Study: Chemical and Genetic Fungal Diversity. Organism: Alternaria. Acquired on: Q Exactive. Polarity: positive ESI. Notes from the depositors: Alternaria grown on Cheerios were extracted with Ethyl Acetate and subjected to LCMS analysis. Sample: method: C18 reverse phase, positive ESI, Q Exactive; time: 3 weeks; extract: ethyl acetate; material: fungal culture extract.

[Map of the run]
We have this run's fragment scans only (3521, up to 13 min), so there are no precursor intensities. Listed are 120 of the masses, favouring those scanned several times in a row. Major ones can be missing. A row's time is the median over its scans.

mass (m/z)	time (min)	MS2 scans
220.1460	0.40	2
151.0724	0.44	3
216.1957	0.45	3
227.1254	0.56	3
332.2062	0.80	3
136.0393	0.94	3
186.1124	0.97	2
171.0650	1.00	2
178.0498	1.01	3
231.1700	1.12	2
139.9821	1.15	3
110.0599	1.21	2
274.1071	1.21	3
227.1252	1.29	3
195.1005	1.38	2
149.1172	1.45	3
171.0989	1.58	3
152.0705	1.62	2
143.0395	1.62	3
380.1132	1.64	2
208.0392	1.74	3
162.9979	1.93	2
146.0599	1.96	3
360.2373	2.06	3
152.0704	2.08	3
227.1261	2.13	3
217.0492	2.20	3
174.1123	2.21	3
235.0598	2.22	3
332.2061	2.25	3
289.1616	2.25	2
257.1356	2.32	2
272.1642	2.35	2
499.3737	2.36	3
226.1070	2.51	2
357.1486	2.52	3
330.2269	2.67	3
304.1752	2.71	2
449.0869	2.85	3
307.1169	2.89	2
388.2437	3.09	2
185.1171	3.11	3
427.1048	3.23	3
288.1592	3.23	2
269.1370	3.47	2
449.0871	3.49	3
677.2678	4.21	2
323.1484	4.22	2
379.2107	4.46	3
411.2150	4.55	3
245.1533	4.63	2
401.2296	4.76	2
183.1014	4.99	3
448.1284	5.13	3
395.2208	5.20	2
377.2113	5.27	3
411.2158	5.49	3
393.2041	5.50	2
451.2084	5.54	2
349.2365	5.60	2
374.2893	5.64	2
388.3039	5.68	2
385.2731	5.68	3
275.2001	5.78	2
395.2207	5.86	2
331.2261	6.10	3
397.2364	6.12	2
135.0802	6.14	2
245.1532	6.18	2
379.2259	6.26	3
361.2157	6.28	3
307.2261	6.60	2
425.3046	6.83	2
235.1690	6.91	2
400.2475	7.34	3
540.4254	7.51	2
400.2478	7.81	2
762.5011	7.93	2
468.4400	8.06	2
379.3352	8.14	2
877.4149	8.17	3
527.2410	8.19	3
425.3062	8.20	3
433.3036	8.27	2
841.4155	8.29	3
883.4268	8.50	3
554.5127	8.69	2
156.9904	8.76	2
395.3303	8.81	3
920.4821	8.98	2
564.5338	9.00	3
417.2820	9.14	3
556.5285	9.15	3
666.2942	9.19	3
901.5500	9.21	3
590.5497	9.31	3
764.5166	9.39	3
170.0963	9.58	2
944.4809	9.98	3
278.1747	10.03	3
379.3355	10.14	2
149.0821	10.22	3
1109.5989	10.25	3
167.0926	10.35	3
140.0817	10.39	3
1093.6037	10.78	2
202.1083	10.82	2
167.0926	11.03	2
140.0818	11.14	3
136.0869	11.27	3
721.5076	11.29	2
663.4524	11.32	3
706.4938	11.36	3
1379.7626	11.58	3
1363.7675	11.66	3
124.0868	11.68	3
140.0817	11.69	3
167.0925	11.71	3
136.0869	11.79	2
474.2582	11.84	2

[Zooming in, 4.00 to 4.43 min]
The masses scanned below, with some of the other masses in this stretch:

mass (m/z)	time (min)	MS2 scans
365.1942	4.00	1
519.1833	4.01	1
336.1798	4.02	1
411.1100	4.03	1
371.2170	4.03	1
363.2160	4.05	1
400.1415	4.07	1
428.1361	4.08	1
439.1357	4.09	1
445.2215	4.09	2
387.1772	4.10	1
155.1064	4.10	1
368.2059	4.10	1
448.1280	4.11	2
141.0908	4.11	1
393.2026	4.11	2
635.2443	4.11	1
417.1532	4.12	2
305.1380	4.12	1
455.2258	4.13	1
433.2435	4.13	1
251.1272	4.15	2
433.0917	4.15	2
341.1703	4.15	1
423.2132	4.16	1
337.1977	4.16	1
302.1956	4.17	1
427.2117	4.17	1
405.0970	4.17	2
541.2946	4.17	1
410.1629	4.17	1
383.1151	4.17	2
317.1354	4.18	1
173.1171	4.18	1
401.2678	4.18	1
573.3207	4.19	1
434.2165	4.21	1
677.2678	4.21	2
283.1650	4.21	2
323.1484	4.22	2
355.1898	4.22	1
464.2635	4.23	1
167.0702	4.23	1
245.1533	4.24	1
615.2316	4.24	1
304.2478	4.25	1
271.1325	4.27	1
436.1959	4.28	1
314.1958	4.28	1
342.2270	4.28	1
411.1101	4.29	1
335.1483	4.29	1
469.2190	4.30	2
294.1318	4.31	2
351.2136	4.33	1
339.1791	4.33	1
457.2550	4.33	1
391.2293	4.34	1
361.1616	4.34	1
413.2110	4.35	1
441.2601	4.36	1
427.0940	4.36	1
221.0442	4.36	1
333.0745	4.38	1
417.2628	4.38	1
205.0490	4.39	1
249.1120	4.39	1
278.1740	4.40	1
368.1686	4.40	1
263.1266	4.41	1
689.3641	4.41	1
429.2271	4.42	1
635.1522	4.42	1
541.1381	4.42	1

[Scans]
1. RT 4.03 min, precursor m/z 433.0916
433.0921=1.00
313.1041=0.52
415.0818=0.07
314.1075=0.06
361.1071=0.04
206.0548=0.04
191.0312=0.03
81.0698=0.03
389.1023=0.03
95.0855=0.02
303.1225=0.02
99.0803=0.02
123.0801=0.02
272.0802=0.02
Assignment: C19H22NaO8S+; most likely C19H22O8S as [M+Na]+. No structure assigned. (p = 0.97). Likely class: Macrolides and analogues.
Possible structures for C19H22O8S [M+Na]+ (probability):
CC1CCCC(SCC(=O)C(=O)O)CC(=O)c2c(O)cc(O)cc2CC(=O)O1 (in silico), p=0.16
Cyclothiocurvularin A, CC1CCCC2SCC(O)(C(=O)O)C2C(=O)c2c(O)cc(O)cc2CC(=O)O1, p=0.04
other, p=0.80
Assigned peaks:
m/z 433.0921 C19H22NaO8S+ (precursor)
m/z 415.0818 C19H20NaO7S+
m/z 389.1023 C18H22NaO6S+
m/z 361.1071 C17H22NaO5S+
m/z 313.1041 C16H18NaO5+
m/z 303.1225 C17H19O5+
m/z 191.0312 C8H8NaO4+
m/z 95.0855 C7H11+
m/z 81.0698 C6H9+

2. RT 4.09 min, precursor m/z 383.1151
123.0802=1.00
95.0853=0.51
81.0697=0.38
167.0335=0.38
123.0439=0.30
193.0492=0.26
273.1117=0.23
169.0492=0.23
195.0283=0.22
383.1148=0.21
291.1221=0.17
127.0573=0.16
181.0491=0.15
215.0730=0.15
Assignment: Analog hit: Sumalarin C | CC1CCCC(SCC(O)C(=O)O)CC(=O)c2c(O)cc(O)cc2CC(=O)O1 | [M+H]+ | delta -30.0106 | -CH2O. That gives C18H22O7S ([M+H]+). The link is tentative.
Assigned peaks:
m/z 383.1148 C18H23O7S+ (precursor)
m/z 291.1221 C16H19O5+
m/z 273.1117 C16H17O4+
m/z 215.0730 C10H15O3S+
m/z 195.0283 C9H7O5+
m/z 193.0492 C10H9O4+
m/z 181.0491 C9H9O4+
m/z 169.0492 C8H9O4+
m/z 167.0335 C8H7O4+
m/z 123.0802 C8H11O+
m/z 123.0439 C7H7O2+
m/z 95.0853 C7H11+
m/z 81.0697 C6H9+

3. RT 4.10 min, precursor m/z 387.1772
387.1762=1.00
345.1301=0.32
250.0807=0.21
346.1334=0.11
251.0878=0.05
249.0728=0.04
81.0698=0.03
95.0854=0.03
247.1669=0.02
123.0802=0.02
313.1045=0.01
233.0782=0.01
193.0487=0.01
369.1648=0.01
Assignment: C20H28NaO6+; most likely C20H28O6 as [M+Na]+. No structure assigned. (p = 0.95).
Assigned peaks:
m/z 387.1762 C20H28NaO6+ (precursor)
m/z 345.1301 C17H22NaO6+
m/z 313.1045 C16H18NaO5+
m/z 251.0878 C11H16NaO5+
m/z 250.0807 C11H15NaO5+•
m/z 249.0728 C11H14NaO5+
m/z 247.1669 C14H24NaO2+
m/z 233.0782 C11H14NaO4+
m/z 193.0487 C10H9O4+
m/z 123.0802 C8H11O+
m/z 95.0854 C7H11+
m/z 81.0698 C6H9+

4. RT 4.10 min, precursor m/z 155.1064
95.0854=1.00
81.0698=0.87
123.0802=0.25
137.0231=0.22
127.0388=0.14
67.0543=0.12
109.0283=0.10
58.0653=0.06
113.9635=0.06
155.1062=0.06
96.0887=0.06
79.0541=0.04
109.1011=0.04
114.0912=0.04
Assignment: Composition C9H15O2+; not identified further. (p = 1.00).
Assigned peaks:
m/z 155.1062 C9H15O2+ (precursor)
m/z 123.0802 C8H11O+
m/z 109.1011 C8H13+
m/z 95.0854 C7H11+
m/z 81.0698 C6H9+
m/z 79.0541 C6H7+
m/z 67.0543 C5H7+

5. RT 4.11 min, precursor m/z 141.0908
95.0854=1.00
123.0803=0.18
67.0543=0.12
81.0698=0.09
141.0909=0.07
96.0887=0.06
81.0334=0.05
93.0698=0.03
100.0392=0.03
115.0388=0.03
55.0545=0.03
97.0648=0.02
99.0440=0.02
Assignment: Composition C8H13O2+; not identified further. (p = 1.00).
Assigned peaks:
m/z 141.0909 C8H13O2+ (precursor)
m/z 123.0803 C8H11O+
m/z 95.0854 C7H11+
m/z 81.0698 C6H9+
m/z 81.0334 C5H5O+
m/z 67.0543 C5H7+

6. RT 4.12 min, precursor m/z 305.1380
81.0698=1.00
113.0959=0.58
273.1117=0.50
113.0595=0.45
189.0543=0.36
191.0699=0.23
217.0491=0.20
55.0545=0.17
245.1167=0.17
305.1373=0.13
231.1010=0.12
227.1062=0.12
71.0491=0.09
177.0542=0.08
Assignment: Composition C17H21O5+; not identified further. (p = 0.99).
Assigned peaks:
m/z 305.1373 C17H21O5+ (precursor)
m/z 273.1117 C16H17O4+
m/z 245.1167 C15H17O3+
m/z 231.1010 C14H15O3+
m/z 227.1062 C15H15O2+
m/z 217.0491 C12H9O4+
m/z 191.0699 C11H11O3+
m/z 189.0543 C11H9O3+
m/z 177.0542 C10H9O3+
m/z 113.0959 C7H13O+
m/z 113.0595 C6H9O2+
m/z 81.0698 C6H9+
m/z 71.0491 C4H7O+
m/z 55.0545 C4H7+

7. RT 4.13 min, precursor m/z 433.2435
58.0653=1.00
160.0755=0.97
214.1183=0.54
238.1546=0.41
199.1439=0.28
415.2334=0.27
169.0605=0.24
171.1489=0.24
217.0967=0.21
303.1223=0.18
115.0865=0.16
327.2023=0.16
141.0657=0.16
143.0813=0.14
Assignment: Tentatively CC(C)CC1NC(=O)C(C)N(C)C(=O)CNC(=O)C(C(O)c2ccccc2)N(C)C1=O or a related isomer (C22H32N4O5, [M+H]+). (p = 0.66). Likely class: Carboxylic acids and derivatives.
Assigned peaks:
m/z 415.2334 C22H31N4O4+
m/z 327.2023 C15H27N4O4+
m/z 303.1223 C17H19O5+
m/z 238.1546 C12H20N3O2+
m/z 217.0967 C12H13N2O2+
m/z 214.1183 C9H16N3O3+
m/z 199.1439 C10H19N2O2+
m/z 171.1489 C9H19N2O+
m/z 169.0605 C7H9N2O3+
m/z 160.0755 C10H10NO+
m/z 143.0813 C6H11N2O2+
m/z 141.0657 C6H9N2O2+
m/z 115.0865 C5H11N2O+
m/z 58.0653 C3H8N+

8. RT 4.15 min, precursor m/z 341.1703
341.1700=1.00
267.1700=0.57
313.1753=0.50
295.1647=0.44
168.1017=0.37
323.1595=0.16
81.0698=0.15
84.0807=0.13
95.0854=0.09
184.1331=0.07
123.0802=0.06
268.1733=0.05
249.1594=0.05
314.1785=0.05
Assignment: C16H25N2O6+; most likely C16H24N2O6 as [M+H]+. No structure assigned. (p = 0.85).
Assigned peaks:
m/z 341.1700 C16H25N2O6+ (precursor)
m/z 323.1595 C16H23N2O5+
m/z 313.1753 C15H25N2O5+
m/z 295.1647 C15H23N2O4+
m/z 267.1700 C14H23N2O3+
m/z 249.1594 C14H21N2O2+
m/z 184.1331 C10H18NO2+
m/z 168.1017 C9H14NO2+
m/z 123.0802 C8H11O+
m/z 95.0854 C7H11+
m/z 84.0807 C5H10N+
m/z 81.0698 C6H9+

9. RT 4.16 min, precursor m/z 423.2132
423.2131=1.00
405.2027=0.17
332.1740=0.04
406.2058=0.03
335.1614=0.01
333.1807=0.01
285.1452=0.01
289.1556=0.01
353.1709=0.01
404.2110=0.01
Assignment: C24H32NaO5+; most likely C24H32O5 as [M+Na]+. No structure assigned. (p = 0.90).
Assigned peaks:
m/z 423.2131 C24H32NaO5+ (precursor)
m/z 405.2027 C24H30NaO4+
m/z 335.1614 C20H24NaO3+
m/z 332.1740 C21H25NaO2+•
m/z 289.1556 C19H22NaO+
m/z 285.1452 C16H22NaO3+

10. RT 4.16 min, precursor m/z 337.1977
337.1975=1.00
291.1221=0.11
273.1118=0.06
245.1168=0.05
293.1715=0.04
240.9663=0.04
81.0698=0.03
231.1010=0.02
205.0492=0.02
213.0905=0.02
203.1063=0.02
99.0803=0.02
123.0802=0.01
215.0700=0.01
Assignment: Tentative composition C15H25N6O3+. A better scan would help confirm this.

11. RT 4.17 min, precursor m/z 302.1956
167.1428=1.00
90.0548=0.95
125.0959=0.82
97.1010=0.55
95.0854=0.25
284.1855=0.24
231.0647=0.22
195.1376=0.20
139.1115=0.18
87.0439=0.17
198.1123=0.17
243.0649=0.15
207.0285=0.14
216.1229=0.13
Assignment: C15H28NO5+; most likely C15H27NO5 as [M+H]+. No structure assigned. (p = 0.96). Likely class: Carboxylic acids and derivatives.
Assigned peaks:
m/z 284.1855 C15H26NO4+
m/z 216.1229 C10H18NO4+
m/z 198.1123 C10H16NO3+
m/z 195.1376 C12H19O2+
m/z 167.1428 C11H19O+
m/z 139.1115 C9H15O+
m/z 125.0959 C8H13O+
m/z 97.1010 C7H13+
m/z 95.0854 C7H11+
m/z 90.0548 C3H8NO2+
m/z 87.0439 C4H7O2+

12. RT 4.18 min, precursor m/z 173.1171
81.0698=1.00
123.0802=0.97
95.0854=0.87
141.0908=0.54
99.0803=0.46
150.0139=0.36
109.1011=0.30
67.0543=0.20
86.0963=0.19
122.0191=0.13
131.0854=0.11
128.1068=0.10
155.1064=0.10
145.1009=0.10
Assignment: Losses from the precursor: H2O to 155.1064, CH4O to 141.0908, CH2O2 + H2O to 109.1011. Low-mass fragments fit 155.1064 C9H15O2+, 141.0908 C8H13O2+, 128.1068 C7H14NO+, 109.1011 C8H13+, 99.0803 C6H11O+, 95.0854 C7H11+, 81.0698 C6H9+, 67.0543 C5H7+. No formula scored well. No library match.

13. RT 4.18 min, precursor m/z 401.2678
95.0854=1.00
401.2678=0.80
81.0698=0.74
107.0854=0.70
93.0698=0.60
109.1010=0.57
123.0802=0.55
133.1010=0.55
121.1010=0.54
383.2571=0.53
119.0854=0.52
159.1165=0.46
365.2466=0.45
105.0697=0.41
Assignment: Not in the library, but it fragments like terpestacin (CC1=CCC2(C)C(=O)C(=O)C(=C(C)CO)C2CCC(C)C(O)CCC(C)=CCC1) offset by -2.0157 = -H2. So [M+H]+ of C25H36O4. Suggests two fewer hydrogens (one more ring or double bond). The link is tentative.
Assigned peaks:
m/z 401.2678 C25H37O4+ (precursor)
m/z 383.2571 C25H35O3+
m/z 365.2466 C25H33O2+
m/z 159.1165 C12H15+
m/z 133.1010 C10H13+
m/z 123.0802 C8H11O+
m/z 121.1010 C9H13+
m/z 119.0854 C9H11+
m/z 109.1010 C8H13+
m/z 107.0854 C8H11+
m/z 105.0697 C8H9+
m/z 95.0854 C7H11+
m/z 93.0698 C7H9+
m/z 81.0698 C6H9+

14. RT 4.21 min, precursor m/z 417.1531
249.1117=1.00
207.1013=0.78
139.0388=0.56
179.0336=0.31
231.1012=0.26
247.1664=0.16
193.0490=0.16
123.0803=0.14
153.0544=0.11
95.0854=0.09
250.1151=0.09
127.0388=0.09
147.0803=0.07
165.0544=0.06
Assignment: C22H25O8+; most likely C22H24O8 as [M+H]+. No structure assigned. (p = 0.95).
Assigned peaks:
m/z 249.1117 C14H17O4+
m/z 231.1012 C14H15O3+
m/z 207.1013 C12H15O3+
m/z 193.0490 C10H9O4+
m/z 179.0336 C9H7O4+
m/z 165.0544 C9H9O3+
m/z 153.0544 C8H9O3+
m/z 147.0803 C10H11O+
m/z 139.0388 C7H7O3+
m/z 127.0388 C6H7O3+
m/z 123.0803 C8H11O+
m/z 95.0854 C7H11+

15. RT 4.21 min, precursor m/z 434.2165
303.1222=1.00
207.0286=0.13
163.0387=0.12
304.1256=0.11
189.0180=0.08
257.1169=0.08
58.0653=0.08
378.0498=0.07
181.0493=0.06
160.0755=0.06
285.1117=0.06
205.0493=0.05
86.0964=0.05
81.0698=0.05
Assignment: Composition C23H32NO7+; not identified further. (p = 0.99).
Assigned peaks:
m/z 303.1222 C17H19O5+
m/z 285.1117 C17H17O4+
m/z 257.1169 C16H17O3+
m/z 207.0286 C10H7O5+
m/z 205.0493 C11H9O4+
m/z 181.0493 C9H9O4+
m/z 163.0387 C9H7O3+
m/z 160.0755 C10H10NO+
m/z 86.0964 C5H12N+
m/z 81.0698 C6H9+
m/z 58.0653 C3H8N+

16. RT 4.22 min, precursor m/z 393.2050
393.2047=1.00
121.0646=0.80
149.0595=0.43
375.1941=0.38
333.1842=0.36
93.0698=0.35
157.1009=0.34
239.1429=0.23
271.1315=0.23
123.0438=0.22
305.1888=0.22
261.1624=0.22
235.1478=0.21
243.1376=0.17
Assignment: Composition C25H29O4+; not identified further. (p = 1.00).
Assigned peaks:
m/z 393.2047 C25H29O4+ (precursor)
m/z 375.1941 C25H27O3+
m/z 333.1842 C23H25O2+
m/z 305.1888 C22H25O+
m/z 243.1376 C16H19O2+
m/z 239.1429 C17H19O+
m/z 235.1478 C18H19+
m/z 157.1009 C12H13+
m/z 149.0595 C9H9O2+
m/z 123.0438 C7H7O2+
m/z 121.0646 C8H9O+
m/z 93.0698 C7H9+

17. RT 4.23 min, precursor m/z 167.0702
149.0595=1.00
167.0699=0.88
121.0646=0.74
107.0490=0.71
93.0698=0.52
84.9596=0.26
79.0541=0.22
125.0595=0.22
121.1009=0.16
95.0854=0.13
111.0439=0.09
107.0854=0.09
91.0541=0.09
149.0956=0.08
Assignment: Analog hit: Terrein | CC=CC1=CC(=O)C(O)C1O | [M+H]+ | delta +12.0000 | +C. Likely C9H10O3, observed as [M+H]+. Treat the relationship as a lead only.
Assigned peaks:
m/z 167.0699 C9H11O3+ (precursor)
m/z 149.0595 C9H9O2+
m/z 121.0646 C8H9O+
m/z 111.0439 C6H7O2+
m/z 107.0490 C7H7O+
m/z 93.0698 C7H9+
m/z 91.0541 C7H7+
m/z 79.0541 C6H7+

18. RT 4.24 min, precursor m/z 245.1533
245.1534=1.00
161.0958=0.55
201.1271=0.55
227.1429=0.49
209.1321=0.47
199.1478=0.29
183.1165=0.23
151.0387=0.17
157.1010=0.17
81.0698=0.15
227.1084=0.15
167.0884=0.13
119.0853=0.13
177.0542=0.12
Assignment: Formula only (level 4): ion C16H21O2+; adduct uncertain.
Assigned peaks:
m/z 245.1534 C16H21O2+ (precursor)
m/z 227.1429 C16H19O+
m/z 209.1321 C16H17+
m/z 201.1271 C14H17O+
m/z 199.1478 C15H19+
m/z 183.1165 C14H15+
m/z 161.0958 C11H13O+
m/z 157.1010 C12H13+
m/z 119.0853 C9H11+
m/z 81.0698 C6H9+

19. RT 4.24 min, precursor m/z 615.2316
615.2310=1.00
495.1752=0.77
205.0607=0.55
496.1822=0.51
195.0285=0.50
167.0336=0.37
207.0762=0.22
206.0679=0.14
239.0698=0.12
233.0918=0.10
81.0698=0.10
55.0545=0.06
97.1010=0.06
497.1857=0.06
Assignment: Low-mass fragments fit 97.1010 C7H13+, 81.0698 C6H9+, 55.0545 C4H7+. Candidate ion formulas, none certain: C34H35N2O9+ 0.14. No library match.

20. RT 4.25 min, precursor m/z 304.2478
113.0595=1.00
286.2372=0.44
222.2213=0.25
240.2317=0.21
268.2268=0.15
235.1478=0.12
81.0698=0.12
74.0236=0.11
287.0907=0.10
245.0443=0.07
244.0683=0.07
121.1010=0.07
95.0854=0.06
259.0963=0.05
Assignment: C16H34NO4+; most likely C16H33NO4 as [M+H]+. No structure assigned. (p = 0.95).
Assigned peaks:
m/z 286.2372 C16H32NO3+
m/z 268.2268 C16H30NO2+
m/z 240.2317 C15H30NO+
m/z 222.2213 C15H28N+
m/z 121.1010 C9H13+
m/z 113.0595 C6H9O2+
m/z 95.0854 C7H11+
m/z 81.0698 C6H9+
m/z 74.0236 C2H4NO2+

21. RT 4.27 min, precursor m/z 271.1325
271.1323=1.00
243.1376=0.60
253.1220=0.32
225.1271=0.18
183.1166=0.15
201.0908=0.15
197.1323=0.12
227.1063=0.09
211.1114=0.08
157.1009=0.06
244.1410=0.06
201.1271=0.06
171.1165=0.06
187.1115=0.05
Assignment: Composition C17H19O3+; not identified further. May be an in-source fragment. (p = 1.00).
Assigned peaks:
m/z 271.1323 C17H19O3+ (precursor)
m/z 253.1220 C17H17O2+
m/z 243.1376 C16H19O2+
m/z 227.1063 C15H15O2+
m/z 225.1271 C16H17O+
m/z 211.1114 C15H15O+
m/z 201.1271 C14H17O+
m/z 201.0908 C13H13O2+
m/z 197.1323 C15H17+
m/z 187.1115 C13H15O+
m/z 183.1166 C14H15+
m/z 171.1165 C13H15+
m/z 157.1009 C12H13+

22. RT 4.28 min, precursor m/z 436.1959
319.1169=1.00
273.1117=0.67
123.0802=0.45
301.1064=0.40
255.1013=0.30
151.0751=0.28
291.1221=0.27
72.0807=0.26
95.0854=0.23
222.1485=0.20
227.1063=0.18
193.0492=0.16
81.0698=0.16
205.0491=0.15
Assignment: Composition C22H30NO8+; not identified further. (p = 0.99).
Assigned peaks:
m/z 319.1169 C17H19O6+
m/z 301.1064 C17H17O5+
m/z 291.1221 C16H19O5+
m/z 273.1117 C16H17O4+
m/z 255.1013 C16H15O3+
m/z 227.1063 C15H15O2+
m/z 222.1485 C13H20NO2+
m/z 205.0491 C11H9O4+
m/z 193.0492 C10H9O4+
m/z 151.0751 C9H11O2+
m/z 123.0802 C8H11O+
m/z 95.0854 C7H11+
m/z 81.0698 C6H9+
m/z 72.0807 C4H10N+

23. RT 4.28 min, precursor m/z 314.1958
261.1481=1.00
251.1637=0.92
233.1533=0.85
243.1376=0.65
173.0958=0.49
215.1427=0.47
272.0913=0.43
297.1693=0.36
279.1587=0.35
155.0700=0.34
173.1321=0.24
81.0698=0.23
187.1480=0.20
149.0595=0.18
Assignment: Composition C16H28NO5+; not identified further. (p = 1.00).
Assigned peaks:
m/z 297.1693 C16H25O5+
m/z 279.1587 C16H23O4+
m/z 261.1481 C16H21O3+
m/z 251.1637 C15H23O3+
m/z 243.1376 C16H19O2+
m/z 233.1533 C15H21O2+
m/z 215.1427 C15H19O+
m/z 187.1480 C14H19+
m/z 173.1321 C13H17+
m/z 155.0700 C8H11O3+
m/z 149.0595 C9H9O2+
m/z 81.0698 C6H9+

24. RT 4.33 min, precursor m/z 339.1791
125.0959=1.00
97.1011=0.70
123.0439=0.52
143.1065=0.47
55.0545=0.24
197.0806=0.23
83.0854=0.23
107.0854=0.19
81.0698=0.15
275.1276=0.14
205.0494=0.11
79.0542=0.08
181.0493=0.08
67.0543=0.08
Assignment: Composition C18H27O6+; not identified further. (p = 1.00).
Assigned peaks:
m/z 275.1276 C16H19O4+
m/z 197.0806 C10H13O4+
m/z 181.0493 C9H9O4+
m/z 143.1065 C8H15O2+
m/z 125.0959 C8H13O+
m/z 123.0439 C7H7O2+
m/z 107.0854 C8H11+
m/z 97.1011 C7H13+
m/z 83.0854 C6H11+
m/z 81.0698 C6H9+
m/z 79.0542 C6H7+
m/z 67.0543 C5H7+
m/z 55.0545 C4H7+

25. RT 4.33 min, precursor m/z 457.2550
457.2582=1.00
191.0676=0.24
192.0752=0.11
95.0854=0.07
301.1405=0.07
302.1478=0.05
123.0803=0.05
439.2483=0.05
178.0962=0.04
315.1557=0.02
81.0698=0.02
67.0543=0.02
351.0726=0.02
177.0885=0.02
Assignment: C25H38NaO6+; most likely C25H38O6 as [M+Na]+. No structure assigned. (p = 0.92).
Assigned peaks:
m/z 457.2582 C25H38NaO6+ (precursor)
m/z 315.1557 C17H24NaO4+
m/z 302.1478 C16H23NaO4+•
m/z 301.1405 C16H22NaO4+
m/z 191.0676 C9H12NaO3+
m/z 177.0885 C9H14NaO2+
m/z 123.0803 C8H11O+
m/z 95.0854 C7H11+
m/z 81.0698 C6H9+
m/z 67.0543 C5H7+

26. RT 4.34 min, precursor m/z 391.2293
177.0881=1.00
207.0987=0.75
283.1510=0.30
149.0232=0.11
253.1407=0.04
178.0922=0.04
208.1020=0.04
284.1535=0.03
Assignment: Neutral formula C15H30N6O6 ([M+H]+); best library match Hexa(methoxymethyl)melamine, SMILES N(COC)(COC)c1nc(N(COC)COC)nc(N(COC)COC)n1. (Organic nitrogen compounds / Organonitrogen compounds).
Assigned peaks:
m/z 207.0987 C8H11N6O+
m/z 177.0881 C7H9N6+

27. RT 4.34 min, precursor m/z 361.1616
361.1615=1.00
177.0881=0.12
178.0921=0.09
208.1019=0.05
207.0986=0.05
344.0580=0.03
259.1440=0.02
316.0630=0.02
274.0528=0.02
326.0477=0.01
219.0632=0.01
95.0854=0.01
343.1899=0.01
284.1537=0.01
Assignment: Tentative composition C18H26NaO6+.

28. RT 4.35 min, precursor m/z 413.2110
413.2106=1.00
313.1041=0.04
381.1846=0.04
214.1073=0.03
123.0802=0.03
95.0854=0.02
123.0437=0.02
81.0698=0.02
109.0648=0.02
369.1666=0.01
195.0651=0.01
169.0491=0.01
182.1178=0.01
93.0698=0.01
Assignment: Elutes with scan 26, and together they fit one molecule, C15H30N6O6, as [M+H]+ there and [M+Na]+ here. The ion is then C15H30N6NaO6+.
Assigned peaks:
m/z 413.2106 C15H30N6NaO6+ (precursor)
m/z 381.1846 C14H26N6NaO5+
m/z 214.1073 C10H16NO4+
m/z 195.0651 C10H11O4+
m/z 182.1178 C10H16NO2+
m/z 123.0802 C8H11O+
m/z 123.0437 C7H7O2+
m/z 109.0648 C7H9O+
m/z 95.0854 C7H11+
m/z 93.0698 C7H9+
m/z 81.0698 C6H9+

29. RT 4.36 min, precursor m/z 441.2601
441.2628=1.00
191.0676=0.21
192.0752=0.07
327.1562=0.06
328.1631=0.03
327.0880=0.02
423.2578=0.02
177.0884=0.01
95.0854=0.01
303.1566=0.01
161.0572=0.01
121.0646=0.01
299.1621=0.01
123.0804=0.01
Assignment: C25H38NaO5+; most likely C25H38O5 as [M+Na]+. No structure assigned. (p = 0.98).
Assigned peaks:
m/z 441.2628 C25H38NaO5+ (precursor)
m/z 328.1631 C18H25NaO4+•
m/z 327.1562 C18H24NaO4+
m/z 303.1566 C16H24NaO4+
m/z 299.1621 C17H24NaO3+
m/z 191.0676 C9H12NaO3+
m/z 177.0884 C9H14NaO2+
m/z 161.0572 C8H10NaO2+
m/z 123.0804 C8H11O+
m/z 121.0646 C8H9O+
m/z 95.0854 C7H11+

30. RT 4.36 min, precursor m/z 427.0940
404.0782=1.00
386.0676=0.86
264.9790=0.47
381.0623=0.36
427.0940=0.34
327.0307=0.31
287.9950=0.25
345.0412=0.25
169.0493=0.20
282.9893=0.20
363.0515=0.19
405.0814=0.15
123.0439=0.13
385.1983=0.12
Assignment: Low-mass fragments fit 169.0493 C8H9O4+, 123.0439 C7H7O2+. No formula scored well. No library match.

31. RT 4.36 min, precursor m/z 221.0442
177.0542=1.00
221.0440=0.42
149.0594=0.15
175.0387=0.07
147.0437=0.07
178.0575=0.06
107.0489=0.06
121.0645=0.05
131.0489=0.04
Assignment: Composition C11H9O5+; not identified further. (p = 1.00).
Assigned peaks:
m/z 221.0440 C11H9O5+ (precursor)
m/z 177.0542 C10H9O3+
m/z 175.0387 C10H7O3+
m/z 149.0594 C9H9O2+
m/z 147.0437 C9H7O2+
m/z 131.0489 C9H7O+
m/z 121.0645 C8H9O+
m/z 107.0489 C7H7O+

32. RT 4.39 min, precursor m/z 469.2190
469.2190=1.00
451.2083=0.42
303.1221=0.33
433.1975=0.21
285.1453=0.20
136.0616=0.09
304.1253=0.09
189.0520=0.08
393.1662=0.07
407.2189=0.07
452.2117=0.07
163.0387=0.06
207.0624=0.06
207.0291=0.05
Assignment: Tentative composition C25H34NaO7+. (p = 0.83).
Assigned peaks:
m/z 469.2190 C25H34NaO7+ (precursor)
m/z 451.2083 C25H32NaO6+
m/z 407.2189 C24H32NaO4+
m/z 393.1662 C22H26NaO5+
m/z 303.1221 C17H19O5+
m/z 285.1453 C16H22NaO3+
m/z 207.0624 C9H12NaO4+
m/z 207.0291 C10H7O5+
m/z 189.0520 C9H10NaO3+
m/z 163.0387 C9H7O3+

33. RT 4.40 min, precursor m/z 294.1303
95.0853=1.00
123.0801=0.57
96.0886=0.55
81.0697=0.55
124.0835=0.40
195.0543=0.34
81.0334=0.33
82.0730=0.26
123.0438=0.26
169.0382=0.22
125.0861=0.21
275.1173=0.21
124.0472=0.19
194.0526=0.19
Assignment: Low-mass fragments fit 123.0801 C8H11O+, 123.0438 C7H7O2+, 95.0853 C7H11+, 81.0697 C6H9+, 81.0334 C5H5O+. No formula scored well. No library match.

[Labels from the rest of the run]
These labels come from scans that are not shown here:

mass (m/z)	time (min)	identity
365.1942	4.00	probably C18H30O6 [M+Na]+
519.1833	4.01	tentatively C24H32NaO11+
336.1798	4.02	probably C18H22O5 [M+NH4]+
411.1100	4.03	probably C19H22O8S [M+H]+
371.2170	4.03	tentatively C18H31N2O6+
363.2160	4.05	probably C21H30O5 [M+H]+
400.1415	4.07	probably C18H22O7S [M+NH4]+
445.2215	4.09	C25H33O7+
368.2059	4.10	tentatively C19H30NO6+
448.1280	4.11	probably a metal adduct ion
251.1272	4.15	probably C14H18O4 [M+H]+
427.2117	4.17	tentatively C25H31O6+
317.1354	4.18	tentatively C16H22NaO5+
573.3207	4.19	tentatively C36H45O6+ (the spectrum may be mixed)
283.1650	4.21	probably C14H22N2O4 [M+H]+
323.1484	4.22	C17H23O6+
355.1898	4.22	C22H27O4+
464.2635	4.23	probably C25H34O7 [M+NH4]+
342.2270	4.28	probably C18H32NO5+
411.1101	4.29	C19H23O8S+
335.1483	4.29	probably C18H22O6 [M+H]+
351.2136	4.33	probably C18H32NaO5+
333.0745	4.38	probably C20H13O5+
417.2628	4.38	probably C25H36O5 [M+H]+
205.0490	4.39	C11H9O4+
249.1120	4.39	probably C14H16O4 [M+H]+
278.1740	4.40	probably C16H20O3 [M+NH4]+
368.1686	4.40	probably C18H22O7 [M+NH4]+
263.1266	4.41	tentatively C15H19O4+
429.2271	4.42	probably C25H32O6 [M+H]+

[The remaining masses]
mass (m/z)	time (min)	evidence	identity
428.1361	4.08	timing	probably [M+NH4]+ of the molecule that gives 433.0917 (C19H22O8S)
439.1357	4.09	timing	probably [M+Na]+ of the molecule that gives 417.1532 (C22H24O8)
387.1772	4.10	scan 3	probably C20H28O6 [M+Na]+
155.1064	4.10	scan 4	C9H15O2+
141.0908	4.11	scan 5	C8H13O2+
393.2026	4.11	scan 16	C25H29O4+
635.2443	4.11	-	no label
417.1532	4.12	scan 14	probably C22H24O8 [M+H]+
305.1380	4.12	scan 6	C17H21O5+
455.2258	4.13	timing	probably [M+Na]+ of the molecule that gives 433.2435 (C22H32N4O5)
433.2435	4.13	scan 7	tentatively CC(C)CC1NC(=O)C(C)N(C)C(=O)CNC(=O)C(C(O)c2ccccc2)N(C)C1=O or an isomer, C22H32N4O5 [M+H]+
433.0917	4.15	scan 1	probably C19H22O8S [M+Na]+
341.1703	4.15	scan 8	probably C16H24N2O6 [M+H]+
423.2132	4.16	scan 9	probably C24H32O5 [M+Na]+
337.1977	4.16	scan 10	tentatively C15H25N6O3+
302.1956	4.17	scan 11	probably C15H27NO5 [M+H]+
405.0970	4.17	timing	probably [M+Na]+ of the molecule that gives 383.1151 (C18H22O7S)
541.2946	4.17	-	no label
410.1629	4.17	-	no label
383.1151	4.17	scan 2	probably C18H22O7S [M+H]+
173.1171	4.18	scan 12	no label
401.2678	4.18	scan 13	probably C25H36O4 [M+H]+
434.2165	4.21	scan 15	C23H32NO7+
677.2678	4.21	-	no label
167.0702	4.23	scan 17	probably C9H10O3 [M+H]+
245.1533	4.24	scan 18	C16H21O2+
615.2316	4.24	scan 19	no label
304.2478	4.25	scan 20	probably C16H33NO4 [M+H]+
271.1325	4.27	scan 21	C17H19O3+
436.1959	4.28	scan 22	C22H30NO8+
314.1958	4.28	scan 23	C16H28NO5+
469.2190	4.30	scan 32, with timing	probably [M+Na]+ of the molecule that gives 464.2635 (C25H34O7)
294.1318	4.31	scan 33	no label
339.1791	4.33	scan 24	C18H27O6+
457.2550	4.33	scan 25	probably C25H38O6 [M+Na]+
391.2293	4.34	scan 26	putatively Hexa(methoxymethyl)melamine, C15H30N6O6 [M+H]+, usually a lab contaminant
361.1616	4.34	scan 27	tentatively C18H26NaO6+
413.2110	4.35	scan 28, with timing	probably [M+Na]+ of the molecule that gives 391.2293 (putatively Hexa(methoxymethyl)melamine), usually a lab contaminant
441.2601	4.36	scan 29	probably C25H38O5 [M+Na]+
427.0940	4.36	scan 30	no label
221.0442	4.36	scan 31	C11H9O5+
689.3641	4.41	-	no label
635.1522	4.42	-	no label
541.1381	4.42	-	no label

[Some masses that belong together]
- At 4.12 min, 2 masses probably come from one molecule, C22H24O8: 417.1532 [M+H]+ and 439.1357 [M+Na]+.
- At 4.13 min, 2 masses probably come from one molecule, tentatively CC(C)CC1NC(=O)C(C)N(C)C(=O)CNC(=O)C(C(O)c2ccccc2)N(C)C1=O or an isomer (C22H32N4O5): 433.2435 [M+H]+ and 455.2258 [M+Na]+.
- At 4.15 min, 2 masses probably come from one molecule, C19H22O8S: 433.0917 [M+Na]+ and 428.1361 [M+NH4]+.
- At 4.17 min, 2 masses probably come from one molecule, C18H22O7S: 383.1151 [M+H]+ and 405.0970 [M+Na]+.
- At 4.23 min, 2 masses probably come from one molecule, C25H34O7: 464.2635 [M+NH4]+ and 469.2190 [M+Na]+.
- At 4.34 min, 2 masses probably come from one molecule, putatively Hexa(methoxymethyl)melamine (C15H30N6O6), usually a lab contaminant: 391.2293 [M+H]+ and 413.2110 [M+Na]+.